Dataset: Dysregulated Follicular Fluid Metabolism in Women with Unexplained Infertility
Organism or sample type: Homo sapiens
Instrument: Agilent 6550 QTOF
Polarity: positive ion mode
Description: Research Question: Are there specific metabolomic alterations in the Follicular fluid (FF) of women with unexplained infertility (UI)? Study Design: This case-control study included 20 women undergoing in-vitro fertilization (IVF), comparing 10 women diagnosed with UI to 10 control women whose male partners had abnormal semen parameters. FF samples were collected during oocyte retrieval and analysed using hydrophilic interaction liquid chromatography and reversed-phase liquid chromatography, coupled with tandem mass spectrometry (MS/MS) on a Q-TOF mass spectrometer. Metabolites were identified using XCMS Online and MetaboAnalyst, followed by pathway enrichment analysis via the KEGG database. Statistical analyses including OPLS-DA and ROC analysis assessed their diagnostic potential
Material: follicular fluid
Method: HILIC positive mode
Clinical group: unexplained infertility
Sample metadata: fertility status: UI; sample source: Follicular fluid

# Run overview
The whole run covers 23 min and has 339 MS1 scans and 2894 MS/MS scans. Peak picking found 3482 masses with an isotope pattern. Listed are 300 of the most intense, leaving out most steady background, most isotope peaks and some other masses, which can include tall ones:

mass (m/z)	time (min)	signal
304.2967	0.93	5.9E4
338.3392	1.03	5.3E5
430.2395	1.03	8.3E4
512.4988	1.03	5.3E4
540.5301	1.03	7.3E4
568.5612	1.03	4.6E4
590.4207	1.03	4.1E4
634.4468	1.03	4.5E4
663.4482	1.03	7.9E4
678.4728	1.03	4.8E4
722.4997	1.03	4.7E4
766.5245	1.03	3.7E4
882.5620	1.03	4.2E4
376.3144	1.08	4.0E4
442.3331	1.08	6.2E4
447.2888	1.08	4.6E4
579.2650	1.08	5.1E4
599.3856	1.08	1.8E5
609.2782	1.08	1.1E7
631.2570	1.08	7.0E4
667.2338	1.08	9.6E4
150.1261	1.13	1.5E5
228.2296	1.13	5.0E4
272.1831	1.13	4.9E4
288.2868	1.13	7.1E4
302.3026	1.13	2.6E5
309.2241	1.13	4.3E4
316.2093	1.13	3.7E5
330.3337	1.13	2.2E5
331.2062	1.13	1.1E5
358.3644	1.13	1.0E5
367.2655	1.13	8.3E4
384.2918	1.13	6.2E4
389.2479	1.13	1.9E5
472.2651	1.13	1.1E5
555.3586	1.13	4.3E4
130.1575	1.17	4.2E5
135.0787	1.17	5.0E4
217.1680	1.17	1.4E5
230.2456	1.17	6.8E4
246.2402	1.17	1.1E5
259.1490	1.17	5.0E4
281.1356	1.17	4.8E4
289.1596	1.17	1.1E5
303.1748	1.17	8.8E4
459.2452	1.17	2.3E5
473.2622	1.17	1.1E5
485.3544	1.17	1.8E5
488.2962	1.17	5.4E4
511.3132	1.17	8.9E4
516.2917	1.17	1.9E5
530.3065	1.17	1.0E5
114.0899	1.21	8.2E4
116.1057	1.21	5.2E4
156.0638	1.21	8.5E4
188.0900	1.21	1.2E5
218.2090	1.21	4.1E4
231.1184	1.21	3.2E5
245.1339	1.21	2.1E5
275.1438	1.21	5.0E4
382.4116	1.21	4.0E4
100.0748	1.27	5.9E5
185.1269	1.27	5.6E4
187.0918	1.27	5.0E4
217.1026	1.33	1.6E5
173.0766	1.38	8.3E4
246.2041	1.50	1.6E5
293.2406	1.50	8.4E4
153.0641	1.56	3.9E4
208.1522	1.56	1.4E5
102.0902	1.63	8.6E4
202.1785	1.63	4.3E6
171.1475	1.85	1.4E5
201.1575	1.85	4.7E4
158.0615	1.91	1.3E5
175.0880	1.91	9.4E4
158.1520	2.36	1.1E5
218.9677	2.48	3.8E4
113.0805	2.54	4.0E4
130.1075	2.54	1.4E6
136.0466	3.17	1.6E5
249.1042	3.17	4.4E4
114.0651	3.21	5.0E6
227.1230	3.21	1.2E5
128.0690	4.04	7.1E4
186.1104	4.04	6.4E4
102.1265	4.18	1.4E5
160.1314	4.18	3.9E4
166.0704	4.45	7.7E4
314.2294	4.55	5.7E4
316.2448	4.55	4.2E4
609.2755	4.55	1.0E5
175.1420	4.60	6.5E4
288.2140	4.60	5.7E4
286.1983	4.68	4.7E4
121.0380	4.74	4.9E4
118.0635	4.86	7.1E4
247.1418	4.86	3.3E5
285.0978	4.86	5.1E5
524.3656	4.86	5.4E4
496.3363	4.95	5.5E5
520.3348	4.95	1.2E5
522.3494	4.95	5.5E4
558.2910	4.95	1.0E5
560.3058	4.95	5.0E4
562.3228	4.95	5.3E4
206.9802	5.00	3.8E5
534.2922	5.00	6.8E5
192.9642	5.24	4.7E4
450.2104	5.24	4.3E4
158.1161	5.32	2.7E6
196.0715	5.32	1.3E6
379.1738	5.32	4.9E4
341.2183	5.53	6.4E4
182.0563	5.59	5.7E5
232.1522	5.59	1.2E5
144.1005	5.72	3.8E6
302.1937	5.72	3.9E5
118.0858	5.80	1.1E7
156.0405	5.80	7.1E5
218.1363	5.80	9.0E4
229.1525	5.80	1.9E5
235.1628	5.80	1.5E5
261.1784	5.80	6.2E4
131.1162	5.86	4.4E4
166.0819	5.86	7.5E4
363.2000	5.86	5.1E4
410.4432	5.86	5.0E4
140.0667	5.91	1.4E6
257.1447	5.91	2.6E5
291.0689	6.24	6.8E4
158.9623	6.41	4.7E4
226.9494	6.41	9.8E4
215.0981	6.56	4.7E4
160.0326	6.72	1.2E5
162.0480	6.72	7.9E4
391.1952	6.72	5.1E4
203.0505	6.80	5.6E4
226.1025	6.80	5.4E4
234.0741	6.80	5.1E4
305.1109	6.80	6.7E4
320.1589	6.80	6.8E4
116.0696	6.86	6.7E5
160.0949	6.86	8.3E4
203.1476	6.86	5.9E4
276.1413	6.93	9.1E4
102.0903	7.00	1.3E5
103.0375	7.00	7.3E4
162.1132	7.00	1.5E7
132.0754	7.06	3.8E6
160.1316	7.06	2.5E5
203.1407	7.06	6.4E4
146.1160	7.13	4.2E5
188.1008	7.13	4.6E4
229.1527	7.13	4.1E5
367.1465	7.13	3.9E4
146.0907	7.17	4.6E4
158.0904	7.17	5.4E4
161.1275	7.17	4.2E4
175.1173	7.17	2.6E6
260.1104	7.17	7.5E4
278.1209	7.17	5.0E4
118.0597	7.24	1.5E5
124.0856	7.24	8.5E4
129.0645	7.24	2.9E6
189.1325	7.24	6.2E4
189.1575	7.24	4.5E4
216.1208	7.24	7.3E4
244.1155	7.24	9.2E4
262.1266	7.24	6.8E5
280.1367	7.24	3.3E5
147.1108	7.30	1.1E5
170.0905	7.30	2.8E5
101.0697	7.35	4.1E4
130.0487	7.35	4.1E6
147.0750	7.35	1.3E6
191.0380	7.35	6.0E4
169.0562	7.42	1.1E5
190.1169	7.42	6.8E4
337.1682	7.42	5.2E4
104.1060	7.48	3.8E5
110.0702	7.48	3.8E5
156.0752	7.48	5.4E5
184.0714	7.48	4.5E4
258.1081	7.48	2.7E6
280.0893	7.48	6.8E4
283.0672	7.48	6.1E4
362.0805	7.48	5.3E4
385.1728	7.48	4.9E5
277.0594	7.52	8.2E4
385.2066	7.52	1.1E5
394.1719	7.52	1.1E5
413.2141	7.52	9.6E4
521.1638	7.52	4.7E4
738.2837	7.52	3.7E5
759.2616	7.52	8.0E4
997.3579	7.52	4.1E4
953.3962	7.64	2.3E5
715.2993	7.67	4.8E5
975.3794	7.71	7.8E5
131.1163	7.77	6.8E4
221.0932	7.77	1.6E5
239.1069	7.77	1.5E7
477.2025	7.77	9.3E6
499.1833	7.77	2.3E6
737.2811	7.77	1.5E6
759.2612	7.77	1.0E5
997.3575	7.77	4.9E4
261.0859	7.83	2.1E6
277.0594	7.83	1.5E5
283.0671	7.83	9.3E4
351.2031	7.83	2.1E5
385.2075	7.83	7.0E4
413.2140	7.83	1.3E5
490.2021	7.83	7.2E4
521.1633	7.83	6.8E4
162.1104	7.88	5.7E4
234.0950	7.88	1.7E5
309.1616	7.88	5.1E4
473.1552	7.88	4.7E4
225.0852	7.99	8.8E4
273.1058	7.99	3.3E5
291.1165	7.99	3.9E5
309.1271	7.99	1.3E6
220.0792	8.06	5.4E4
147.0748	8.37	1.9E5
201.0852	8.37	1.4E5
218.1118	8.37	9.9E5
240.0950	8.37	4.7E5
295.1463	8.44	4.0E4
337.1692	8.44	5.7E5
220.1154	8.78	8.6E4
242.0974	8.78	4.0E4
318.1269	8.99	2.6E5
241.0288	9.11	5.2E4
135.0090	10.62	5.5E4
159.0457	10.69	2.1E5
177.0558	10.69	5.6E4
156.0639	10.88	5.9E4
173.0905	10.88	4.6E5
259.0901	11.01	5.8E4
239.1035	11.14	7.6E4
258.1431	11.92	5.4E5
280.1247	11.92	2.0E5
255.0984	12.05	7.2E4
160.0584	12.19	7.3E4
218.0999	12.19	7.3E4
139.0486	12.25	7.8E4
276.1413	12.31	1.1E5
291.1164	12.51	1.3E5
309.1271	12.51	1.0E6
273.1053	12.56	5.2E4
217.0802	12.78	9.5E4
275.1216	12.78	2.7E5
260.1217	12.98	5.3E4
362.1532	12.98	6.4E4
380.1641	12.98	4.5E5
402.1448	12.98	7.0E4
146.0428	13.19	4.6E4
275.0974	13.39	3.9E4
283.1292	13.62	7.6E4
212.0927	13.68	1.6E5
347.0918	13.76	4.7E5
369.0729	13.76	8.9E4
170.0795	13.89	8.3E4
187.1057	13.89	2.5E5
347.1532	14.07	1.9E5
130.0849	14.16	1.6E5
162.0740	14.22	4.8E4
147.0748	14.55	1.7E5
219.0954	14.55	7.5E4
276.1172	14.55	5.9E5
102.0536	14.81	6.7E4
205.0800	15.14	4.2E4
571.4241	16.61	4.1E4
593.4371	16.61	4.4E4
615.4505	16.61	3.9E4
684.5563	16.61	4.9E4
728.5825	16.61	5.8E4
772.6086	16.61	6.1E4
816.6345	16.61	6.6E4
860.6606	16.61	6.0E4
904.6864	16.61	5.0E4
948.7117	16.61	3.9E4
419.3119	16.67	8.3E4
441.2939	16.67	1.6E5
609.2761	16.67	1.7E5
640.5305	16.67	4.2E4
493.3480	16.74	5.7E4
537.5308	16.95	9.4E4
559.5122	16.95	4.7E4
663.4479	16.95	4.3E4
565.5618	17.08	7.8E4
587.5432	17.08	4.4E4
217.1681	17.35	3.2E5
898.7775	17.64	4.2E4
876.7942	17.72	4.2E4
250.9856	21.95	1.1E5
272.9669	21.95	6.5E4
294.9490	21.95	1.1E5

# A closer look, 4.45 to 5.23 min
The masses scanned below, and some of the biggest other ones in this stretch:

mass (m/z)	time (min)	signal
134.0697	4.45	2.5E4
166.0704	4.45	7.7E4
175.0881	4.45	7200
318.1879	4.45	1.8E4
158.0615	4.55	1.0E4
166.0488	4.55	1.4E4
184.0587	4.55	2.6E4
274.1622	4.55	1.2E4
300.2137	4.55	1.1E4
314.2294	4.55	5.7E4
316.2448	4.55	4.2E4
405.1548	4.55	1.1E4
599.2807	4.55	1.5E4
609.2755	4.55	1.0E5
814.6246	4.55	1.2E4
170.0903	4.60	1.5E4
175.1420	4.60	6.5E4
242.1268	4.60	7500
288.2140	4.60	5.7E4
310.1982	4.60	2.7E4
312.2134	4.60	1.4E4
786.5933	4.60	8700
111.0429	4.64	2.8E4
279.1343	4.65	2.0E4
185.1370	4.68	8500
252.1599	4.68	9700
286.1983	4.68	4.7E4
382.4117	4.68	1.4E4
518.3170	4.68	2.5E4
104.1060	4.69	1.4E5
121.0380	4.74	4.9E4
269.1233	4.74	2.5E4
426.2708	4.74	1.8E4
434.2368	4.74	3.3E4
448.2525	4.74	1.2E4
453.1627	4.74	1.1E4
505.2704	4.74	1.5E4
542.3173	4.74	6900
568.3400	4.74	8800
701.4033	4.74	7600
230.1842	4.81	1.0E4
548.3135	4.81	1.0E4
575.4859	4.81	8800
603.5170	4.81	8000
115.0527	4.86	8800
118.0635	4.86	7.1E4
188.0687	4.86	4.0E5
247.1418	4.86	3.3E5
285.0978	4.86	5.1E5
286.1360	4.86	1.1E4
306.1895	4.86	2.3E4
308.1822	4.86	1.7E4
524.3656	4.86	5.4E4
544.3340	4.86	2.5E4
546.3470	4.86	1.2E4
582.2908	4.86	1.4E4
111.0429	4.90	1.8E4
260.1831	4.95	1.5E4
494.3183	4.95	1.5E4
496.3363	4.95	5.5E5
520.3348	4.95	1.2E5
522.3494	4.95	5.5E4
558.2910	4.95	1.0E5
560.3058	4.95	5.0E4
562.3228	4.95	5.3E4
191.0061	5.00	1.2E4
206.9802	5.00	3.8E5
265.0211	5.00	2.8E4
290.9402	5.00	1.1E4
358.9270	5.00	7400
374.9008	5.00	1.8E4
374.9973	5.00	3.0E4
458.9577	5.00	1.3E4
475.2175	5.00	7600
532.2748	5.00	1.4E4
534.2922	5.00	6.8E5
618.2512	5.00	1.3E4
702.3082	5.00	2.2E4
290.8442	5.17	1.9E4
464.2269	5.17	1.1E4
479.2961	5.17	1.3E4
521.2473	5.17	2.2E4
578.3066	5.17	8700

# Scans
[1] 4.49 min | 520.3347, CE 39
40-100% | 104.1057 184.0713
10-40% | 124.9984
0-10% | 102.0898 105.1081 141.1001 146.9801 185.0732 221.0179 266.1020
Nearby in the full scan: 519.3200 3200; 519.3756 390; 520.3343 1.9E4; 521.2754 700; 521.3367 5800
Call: C26H51NO7P+; most likely C26H50NO7P as [M+H]+. No structure assigned. (p = 0.92). Likely class: Glycerophospholipids.
Peak assignments: 102.0898: C5H12NO+; 104.1057: C5H14NO+; 124.9984: C2H6O4P+; 184.0713: C5H15NO4P+

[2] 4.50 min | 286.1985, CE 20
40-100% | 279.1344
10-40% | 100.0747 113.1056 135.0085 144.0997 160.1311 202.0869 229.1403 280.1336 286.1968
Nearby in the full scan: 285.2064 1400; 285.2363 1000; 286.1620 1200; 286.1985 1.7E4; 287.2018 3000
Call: Low-mass fragments fit 113.1056 C6H13N2+.

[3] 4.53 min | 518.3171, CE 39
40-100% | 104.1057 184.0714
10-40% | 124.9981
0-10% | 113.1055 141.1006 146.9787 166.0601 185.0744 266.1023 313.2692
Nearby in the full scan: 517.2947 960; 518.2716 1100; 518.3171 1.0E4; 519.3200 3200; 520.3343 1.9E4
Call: Ion formula C24H50NNaO7P+; adduct and structure open. This scan alone may not settle the call. (p = 0.98).
Peak assignments: 104.1057: C5H14NO+

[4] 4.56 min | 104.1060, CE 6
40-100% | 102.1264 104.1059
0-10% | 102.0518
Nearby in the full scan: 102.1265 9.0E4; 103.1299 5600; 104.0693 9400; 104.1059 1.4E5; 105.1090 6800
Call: Best ion formula, uncertain: C5H14NO+. May be an in-source fragment.

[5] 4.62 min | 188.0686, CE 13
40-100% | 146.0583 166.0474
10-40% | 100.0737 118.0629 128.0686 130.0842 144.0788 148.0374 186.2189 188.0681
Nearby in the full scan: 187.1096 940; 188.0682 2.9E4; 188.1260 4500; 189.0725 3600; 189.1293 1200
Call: Best ion formula, uncertain: C11H10NO2+.

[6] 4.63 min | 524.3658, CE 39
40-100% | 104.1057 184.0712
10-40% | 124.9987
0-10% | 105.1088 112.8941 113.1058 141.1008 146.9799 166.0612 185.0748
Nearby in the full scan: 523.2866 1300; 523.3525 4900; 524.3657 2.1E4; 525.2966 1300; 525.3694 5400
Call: Ion formula C26H55NO7P+; adduct and structure open. (p = 1.00). Likely class: Glycerophospholipids.
Peak assignments: 104.1057: C5H14NO+; 124.9987: C2H6O4P+; 166.0612: C5H13NO3P+; 184.0712: C5H15NO4P+

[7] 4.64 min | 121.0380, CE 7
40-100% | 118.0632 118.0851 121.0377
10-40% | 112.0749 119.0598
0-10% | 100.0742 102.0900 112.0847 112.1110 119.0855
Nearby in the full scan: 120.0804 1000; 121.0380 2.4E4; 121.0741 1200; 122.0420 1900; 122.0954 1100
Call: Unassigned.

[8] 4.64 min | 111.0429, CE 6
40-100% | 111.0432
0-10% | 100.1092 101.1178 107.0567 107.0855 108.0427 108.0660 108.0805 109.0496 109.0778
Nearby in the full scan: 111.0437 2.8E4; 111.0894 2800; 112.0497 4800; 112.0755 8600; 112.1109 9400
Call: Best ion formula, uncertain: C6H7O2+. May be an in-source fragment.

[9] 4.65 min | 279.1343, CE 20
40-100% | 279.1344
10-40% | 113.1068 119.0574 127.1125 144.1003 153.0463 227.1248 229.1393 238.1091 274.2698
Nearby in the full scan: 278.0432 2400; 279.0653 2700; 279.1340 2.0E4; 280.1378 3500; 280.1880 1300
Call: Low-mass fragments fit 113.1068 C6H13N2+.

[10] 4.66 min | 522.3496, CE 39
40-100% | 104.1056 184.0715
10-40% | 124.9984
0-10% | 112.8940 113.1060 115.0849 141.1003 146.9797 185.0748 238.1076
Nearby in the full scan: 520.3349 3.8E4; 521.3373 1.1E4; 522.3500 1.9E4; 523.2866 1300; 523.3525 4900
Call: Ion formula C26H53NO7P+; adduct and structure open. (p = 0.94). Likely class: Glycerophospholipids. This scan alone may not settle the call.
Peak assignments: 104.1056: C5H14NO+; 124.9984: C2H6O4P+; 184.0715: C5H15NO4P+

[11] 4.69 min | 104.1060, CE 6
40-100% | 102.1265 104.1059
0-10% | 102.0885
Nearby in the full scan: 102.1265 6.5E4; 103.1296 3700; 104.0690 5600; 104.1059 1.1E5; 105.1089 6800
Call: Best ion formula, uncertain: C5H14NO+. May be an in-source fragment.

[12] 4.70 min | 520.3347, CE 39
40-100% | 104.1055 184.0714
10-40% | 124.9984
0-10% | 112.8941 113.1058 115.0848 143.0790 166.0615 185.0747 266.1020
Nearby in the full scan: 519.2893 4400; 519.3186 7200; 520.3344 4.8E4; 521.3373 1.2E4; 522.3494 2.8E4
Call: C26H51NO7P+; most likely C26H50NO7P as [M+H]+. No structure assigned. (p = 0.80). Likely class: Glycerophospholipids. This scan alone may not settle the call.
Peak assignments: 104.1055: C5H14NO+; 124.9984: C2H6O4P+; 184.0714: C5H15NO4P+

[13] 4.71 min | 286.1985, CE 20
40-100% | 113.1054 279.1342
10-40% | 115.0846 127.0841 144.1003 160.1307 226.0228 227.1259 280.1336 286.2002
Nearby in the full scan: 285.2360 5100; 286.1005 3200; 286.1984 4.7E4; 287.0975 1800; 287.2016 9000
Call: Precursor loses C3H9N to 227.1259.

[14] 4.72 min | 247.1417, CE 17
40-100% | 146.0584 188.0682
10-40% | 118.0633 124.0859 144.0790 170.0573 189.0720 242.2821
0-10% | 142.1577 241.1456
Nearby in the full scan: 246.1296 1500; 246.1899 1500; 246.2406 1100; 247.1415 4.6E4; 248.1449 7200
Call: Ion formula C14H19N2O2+; adduct and structure open. This scan alone may not settle the call. (p = 0.98).
Peak assignments: 118.0633: C8H8N+; 144.0790: C10H10N+; 146.0584: C9H8NO+; 188.0682: C11H10NO2+ (loss of C3H9N)

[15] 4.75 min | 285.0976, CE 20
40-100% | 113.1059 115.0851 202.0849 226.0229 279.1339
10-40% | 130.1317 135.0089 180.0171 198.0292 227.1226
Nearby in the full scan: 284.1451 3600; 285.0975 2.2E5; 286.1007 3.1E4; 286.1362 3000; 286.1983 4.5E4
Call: Best ion formula, uncertain: C14H18KN2O2+. Another ion of the same compound would help confirm this. Some main peaks are unassigned, so the spectrum may be mixed.

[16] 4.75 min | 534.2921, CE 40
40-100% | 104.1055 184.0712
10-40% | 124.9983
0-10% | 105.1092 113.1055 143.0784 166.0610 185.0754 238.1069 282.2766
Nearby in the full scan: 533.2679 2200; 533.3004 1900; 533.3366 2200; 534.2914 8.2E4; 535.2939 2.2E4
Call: Tentatively the lipid LPC 16:0 (C24H50NO7P, [M+K]+). (p = 0.53).
Peak assignments: 104.1055: C5H14NO+

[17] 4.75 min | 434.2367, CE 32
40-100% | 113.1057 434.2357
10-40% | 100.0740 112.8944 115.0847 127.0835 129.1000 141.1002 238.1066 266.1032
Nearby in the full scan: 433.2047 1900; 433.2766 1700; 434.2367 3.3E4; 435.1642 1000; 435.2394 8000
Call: Low-mass fragments fit 115.0847 C5H11N2O+, 113.1057 C6H13N2+.

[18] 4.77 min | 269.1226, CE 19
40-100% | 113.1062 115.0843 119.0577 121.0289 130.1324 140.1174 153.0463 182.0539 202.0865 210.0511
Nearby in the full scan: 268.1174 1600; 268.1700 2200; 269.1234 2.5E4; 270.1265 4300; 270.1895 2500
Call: Best ion formula, uncertain: C14H18N2NaO2+. Another ion of the same compound would help confirm this.

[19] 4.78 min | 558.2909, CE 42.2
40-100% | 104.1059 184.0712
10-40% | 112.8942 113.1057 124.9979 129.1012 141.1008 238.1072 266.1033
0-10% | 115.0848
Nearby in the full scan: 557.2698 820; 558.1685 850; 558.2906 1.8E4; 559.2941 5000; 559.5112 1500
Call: This mass peaks at the same time as that of scan 1, and the two masses fit one molecule, C26H50NO7P, as [M+H]+ there and [M+K]+ here. That would make the ion C26H50KNO7P+.
Peak assignments: 104.1059: C5H14NO+; 124.9979: C2H6O4P+

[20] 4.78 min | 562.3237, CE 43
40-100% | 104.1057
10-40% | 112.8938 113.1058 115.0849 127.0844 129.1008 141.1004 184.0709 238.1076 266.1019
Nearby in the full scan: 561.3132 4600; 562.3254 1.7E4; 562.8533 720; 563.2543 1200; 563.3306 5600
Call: Comes out with scan 6, and the two masses fit one molecule, C26H54NO7P, as [M+H]+ there and [M+K]+ here. The ion is then C26H54KNO7P+.

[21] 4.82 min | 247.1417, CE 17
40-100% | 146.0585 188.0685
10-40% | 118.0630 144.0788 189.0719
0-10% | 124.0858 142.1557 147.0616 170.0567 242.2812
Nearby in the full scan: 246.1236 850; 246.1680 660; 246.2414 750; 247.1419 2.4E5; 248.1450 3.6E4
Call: Ion formula C14H19N2O2+; adduct and structure open. This scan alone may not settle the call. (p = 0.98).
Peak assignments: 144.0788: C10H10N+; 146.0585: C9H8NO+; 188.0685: C11H10NO2+ (loss of C3H9N)

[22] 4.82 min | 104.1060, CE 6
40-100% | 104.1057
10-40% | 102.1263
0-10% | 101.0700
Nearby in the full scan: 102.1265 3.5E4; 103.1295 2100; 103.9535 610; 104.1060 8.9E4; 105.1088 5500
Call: Best ion formula, uncertain: C5H14NO+. May be an in-source fragment.

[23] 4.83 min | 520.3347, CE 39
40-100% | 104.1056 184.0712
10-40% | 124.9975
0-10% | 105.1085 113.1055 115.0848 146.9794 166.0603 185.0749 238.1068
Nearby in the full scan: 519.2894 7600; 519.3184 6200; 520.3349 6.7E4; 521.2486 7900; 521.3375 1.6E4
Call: Tentatively the lipid LPC 18:2 (C26H50NO7P, [M+H]+). This scan alone may not settle the call. (p = 0.60).
Peak assignments: 104.1056: C5H14NO+; 184.0712: C5H15NO4P+

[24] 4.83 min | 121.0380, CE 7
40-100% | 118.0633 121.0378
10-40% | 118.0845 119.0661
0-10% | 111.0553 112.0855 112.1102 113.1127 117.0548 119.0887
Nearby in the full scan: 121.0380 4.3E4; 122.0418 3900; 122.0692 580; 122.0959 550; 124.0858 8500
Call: No annotation.

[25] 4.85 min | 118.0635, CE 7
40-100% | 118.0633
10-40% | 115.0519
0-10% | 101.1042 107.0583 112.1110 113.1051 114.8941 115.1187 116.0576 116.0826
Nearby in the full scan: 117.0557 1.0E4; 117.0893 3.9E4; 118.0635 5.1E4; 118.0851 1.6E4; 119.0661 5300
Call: Appears at about the same time as scan 14, which has this ion among its fragments, so it may be a piece broken off in the ion source. Without that clue: Ion formula C8H8N+; adduct and structure open. May be an in-source fragment.

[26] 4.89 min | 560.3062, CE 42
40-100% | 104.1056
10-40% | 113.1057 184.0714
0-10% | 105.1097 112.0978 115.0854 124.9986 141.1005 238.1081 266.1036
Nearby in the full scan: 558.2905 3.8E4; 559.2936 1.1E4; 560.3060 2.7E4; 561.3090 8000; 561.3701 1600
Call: This mass peaks at the same time as that of scan 10, and together they fit one molecule, C26H52NO7P, as [M+H]+ there and [M+K]+ here. Tentatively the lipid LPC 18:1 (C26H52NO7P, [M+K]+). Another ion of the same compound would help confirm this. (p = 0.64).
Peak assignments: 104.1056: C5H14NO+

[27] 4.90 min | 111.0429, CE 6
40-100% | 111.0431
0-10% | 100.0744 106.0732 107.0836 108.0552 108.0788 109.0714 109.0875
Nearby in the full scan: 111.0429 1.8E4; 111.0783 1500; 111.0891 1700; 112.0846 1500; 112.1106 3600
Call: Best ion formula, uncertain: C6H7O2+. May be an in-source fragment.

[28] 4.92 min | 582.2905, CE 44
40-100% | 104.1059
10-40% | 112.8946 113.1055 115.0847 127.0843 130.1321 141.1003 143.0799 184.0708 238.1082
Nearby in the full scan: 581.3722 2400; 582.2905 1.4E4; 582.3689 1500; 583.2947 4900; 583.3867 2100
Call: Best ion formula, uncertain: C28H50KNO7P+. Another ion of the same compound would help confirm this.

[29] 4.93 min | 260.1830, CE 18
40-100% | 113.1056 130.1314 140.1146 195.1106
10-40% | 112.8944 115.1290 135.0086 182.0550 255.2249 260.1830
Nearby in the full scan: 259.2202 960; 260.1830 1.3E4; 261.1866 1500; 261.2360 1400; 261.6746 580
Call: Low-mass fragments fit 113.1056 C6H13N2+.

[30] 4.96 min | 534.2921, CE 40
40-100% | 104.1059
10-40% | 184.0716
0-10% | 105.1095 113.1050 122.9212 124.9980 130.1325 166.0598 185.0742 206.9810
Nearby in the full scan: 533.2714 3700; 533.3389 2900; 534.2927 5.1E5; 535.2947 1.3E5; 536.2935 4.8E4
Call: Tentatively the lipid LPC 16:0 (C24H50NO7P, [M+K]+). (p = 0.54).
Peak assignments: 104.1059: C5H14NO+

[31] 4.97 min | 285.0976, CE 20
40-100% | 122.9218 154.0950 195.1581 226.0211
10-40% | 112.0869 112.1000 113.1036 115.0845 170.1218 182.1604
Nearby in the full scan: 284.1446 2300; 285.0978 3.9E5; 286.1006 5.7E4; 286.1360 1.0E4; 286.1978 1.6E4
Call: Best ion formula, uncertain: C14H18KN2O2+. Another ion of the same compound would help confirm this. Some main peaks are unassigned, so the spectrum may be mixed.

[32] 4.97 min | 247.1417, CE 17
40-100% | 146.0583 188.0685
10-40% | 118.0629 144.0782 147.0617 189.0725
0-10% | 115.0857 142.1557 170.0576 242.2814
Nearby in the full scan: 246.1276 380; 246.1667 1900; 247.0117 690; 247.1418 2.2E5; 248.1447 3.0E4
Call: Ion formula C14H19N2O2+; adduct and structure open. This scan alone may not settle the call. (p = 0.98).
Peak assignments: 115.0857: C5H11N2O+; 146.0583: C9H8NO+; 170.0576: C11H8NO+; 188.0685: C11H10NO2+ (loss of C3H9N)

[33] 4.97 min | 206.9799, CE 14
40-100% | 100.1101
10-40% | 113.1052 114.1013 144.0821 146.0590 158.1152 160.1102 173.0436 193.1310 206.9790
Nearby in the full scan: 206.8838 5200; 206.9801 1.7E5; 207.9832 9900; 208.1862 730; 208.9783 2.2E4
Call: Unknown.

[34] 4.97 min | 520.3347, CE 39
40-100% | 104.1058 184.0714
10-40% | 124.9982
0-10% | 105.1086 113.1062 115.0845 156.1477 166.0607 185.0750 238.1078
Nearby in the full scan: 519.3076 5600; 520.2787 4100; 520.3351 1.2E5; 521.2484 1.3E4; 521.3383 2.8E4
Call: C26H51NO7P+; most likely C26H50NO7P as [M+H]+. No structure assigned. (p = 0.94). Likely class: Glycerophospholipids.
Peak assignments: 104.1058: C5H14NO+; 124.9982: C2H6O4P+; 166.0607: C5H13NO3P+; 184.0714: C5H15NO4P+

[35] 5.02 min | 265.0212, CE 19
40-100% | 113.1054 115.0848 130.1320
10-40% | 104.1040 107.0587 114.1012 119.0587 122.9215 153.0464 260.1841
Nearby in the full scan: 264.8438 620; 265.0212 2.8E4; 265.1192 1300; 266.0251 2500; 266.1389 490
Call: Low-mass fragments fit 107.0587 C6H7N2+.

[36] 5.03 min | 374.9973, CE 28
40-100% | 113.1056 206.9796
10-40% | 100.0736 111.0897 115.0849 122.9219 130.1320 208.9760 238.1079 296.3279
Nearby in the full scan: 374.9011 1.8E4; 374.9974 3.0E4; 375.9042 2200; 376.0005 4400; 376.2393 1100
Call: Best ion formula, uncertain: C15H10F2KN2O3S+. Another ion of the same compound would help confirm this. Some main peaks are unassigned, so the spectrum may be mixed.

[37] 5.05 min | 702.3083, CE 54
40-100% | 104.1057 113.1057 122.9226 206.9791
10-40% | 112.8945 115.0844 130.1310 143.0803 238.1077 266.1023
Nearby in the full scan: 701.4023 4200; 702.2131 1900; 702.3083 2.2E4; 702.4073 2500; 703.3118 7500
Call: Low-mass fragments fit 143.0803 C6H11N2O2+, 113.1057 C6H13N2+, 104.1057 C5H14NO+. Commonly read as 104.1057 (choline), though other structures fit.

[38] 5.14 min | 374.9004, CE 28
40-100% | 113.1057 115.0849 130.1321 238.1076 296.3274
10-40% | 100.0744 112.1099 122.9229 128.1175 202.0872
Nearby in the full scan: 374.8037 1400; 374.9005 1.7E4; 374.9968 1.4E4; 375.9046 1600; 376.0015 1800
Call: Low-mass fragments fit 130.1321 C6H16N3+, 115.0849 C5H11N2O+, 113.1057 C6H13N2+. The spectrum may be mixed.

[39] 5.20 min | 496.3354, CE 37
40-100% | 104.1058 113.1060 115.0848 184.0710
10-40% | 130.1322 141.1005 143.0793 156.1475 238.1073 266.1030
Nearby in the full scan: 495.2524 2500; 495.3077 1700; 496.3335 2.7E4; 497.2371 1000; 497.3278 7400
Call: This mass peaks at the same time as that of scan 16, and the two masses fit one molecule, C24H50NO7P, as [M+K]+ there and [M+H]+ here. LPC 16:0, C24H50NO7P, [M+H]+; lysophosphatidylcholine by its class-specific fragments. Branching and the place of the chain on the backbone are not determined.
Peak assignments: 104.1058: C5H14NO+; 184.0710: C5H15NO4P+; 266.1030: C14H19O3P+•

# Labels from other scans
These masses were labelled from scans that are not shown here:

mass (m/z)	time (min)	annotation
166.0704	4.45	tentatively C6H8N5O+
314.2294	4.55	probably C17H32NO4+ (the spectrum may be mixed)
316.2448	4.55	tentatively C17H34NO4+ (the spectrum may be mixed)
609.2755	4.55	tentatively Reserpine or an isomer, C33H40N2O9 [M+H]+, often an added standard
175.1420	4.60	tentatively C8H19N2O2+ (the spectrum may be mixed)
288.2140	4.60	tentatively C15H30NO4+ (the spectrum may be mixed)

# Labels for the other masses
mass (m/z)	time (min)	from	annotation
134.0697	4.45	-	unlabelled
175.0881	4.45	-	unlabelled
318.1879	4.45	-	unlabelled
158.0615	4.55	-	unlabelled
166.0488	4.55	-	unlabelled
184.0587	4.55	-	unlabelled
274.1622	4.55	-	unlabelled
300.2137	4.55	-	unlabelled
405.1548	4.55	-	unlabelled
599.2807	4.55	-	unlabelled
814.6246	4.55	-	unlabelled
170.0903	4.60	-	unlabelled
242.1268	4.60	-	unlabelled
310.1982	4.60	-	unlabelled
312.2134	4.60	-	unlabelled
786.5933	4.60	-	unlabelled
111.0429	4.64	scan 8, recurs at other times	tentatively C6H7O2+ (perhaps background, or a peak's tail)
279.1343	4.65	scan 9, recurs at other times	unlabelled (perhaps background, or a peak's tail)
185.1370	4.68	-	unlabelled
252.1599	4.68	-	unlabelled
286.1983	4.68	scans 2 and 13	unlabelled
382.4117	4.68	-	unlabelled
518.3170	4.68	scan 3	probably C24H50NNaO7P+
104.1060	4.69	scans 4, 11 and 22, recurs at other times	tentatively C5H14NO+ (perhaps background, or a peak's tail)
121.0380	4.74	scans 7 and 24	unlabelled
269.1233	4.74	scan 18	tentatively C14H18N2NaO2+
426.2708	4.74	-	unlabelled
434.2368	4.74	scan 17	unlabelled
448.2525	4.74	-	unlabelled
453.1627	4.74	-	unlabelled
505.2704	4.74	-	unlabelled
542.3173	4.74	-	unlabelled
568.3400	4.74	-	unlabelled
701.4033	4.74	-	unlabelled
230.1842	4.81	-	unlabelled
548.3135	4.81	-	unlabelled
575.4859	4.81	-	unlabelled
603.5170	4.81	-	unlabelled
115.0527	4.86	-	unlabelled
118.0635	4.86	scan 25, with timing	C8H8N+, probably an in-source fragment of the molecule that gives 247.1418 (C14H19N2O2+)
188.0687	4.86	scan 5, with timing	C11H10NO2+, probably an in-source fragment of the molecule that gives 247.1418 (C14H19N2O2+)
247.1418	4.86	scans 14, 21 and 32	probably C14H19N2O2+
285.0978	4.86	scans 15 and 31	tentatively C14H18KN2O2+ (the spectrum may be mixed)
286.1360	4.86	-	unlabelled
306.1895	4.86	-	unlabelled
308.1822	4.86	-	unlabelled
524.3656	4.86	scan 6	C26H55NO7P+, which with 546.3470 and 562.3228 fits [M+H]+ of C26H54NO7P
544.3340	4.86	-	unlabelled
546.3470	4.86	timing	probably [M+Na]+ of the molecule that gives 524.3656 (C26H54NO7P)
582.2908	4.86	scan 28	tentatively C28H50KNO7P+
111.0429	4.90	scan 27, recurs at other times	tentatively C6H7O2+ (perhaps background, or a peak's tail)
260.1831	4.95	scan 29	unlabelled
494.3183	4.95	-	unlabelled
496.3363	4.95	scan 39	LPC 16:0, C24H50NO7P [M+H]+
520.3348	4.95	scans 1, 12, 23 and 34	tentatively LPC 18:2, C26H50NO7P [M+H]+
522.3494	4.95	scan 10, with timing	probably [M+H]+ of the molecule that gives 560.3058 (tentatively LPC 18:1)
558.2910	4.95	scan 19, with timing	probably [M+K]+ of the molecule that gives 520.3348 (tentatively LPC 18:2)
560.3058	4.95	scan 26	tentatively LPC 18:1, C26H52NO7P [M+K]+
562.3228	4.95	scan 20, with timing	probably [M+K]+ of the molecule that gives 524.3656 (C26H54NO7P)
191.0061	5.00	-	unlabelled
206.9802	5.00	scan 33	unlabelled
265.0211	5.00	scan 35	unlabelled
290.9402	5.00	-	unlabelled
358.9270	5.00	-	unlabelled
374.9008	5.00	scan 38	unlabelled
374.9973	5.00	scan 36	tentatively C15H10F2KN2O3S+ (the spectrum may be mixed)
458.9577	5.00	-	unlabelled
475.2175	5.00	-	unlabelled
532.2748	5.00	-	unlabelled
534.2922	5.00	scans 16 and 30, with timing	probably [M+K]+ of the molecule that gives 496.3363 (LPC 16:0)
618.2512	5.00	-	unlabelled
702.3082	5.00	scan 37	unlabelled
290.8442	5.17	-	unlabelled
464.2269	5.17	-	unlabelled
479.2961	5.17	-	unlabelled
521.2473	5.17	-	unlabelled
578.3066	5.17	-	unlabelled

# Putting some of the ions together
- At 4.86 min, 3 masses probably come from one molecule, C26H54NO7P: 524.3656 [M+H]+, 546.3470 [M+Na]+ and 562.3228 [M+K]+.
- At 4.95 min, 2 masses probably come from one molecule, LPC 16:0 (C24H50NO7P): 496.3363 [M+H]+ and 534.2922 [M+K]+.
- At 4.95 min, 2 masses probably come from one molecule, tentatively LPC 18:2 (C26H50NO7P): 520.3348 [M+H]+ and 558.2910 [M+K]+.
- At 4.95 min, 2 masses probably come from one molecule, tentatively LPC 18:1 (C26H52NO7P): 560.3058 [M+K]+ and 522.3494 [M+H]+.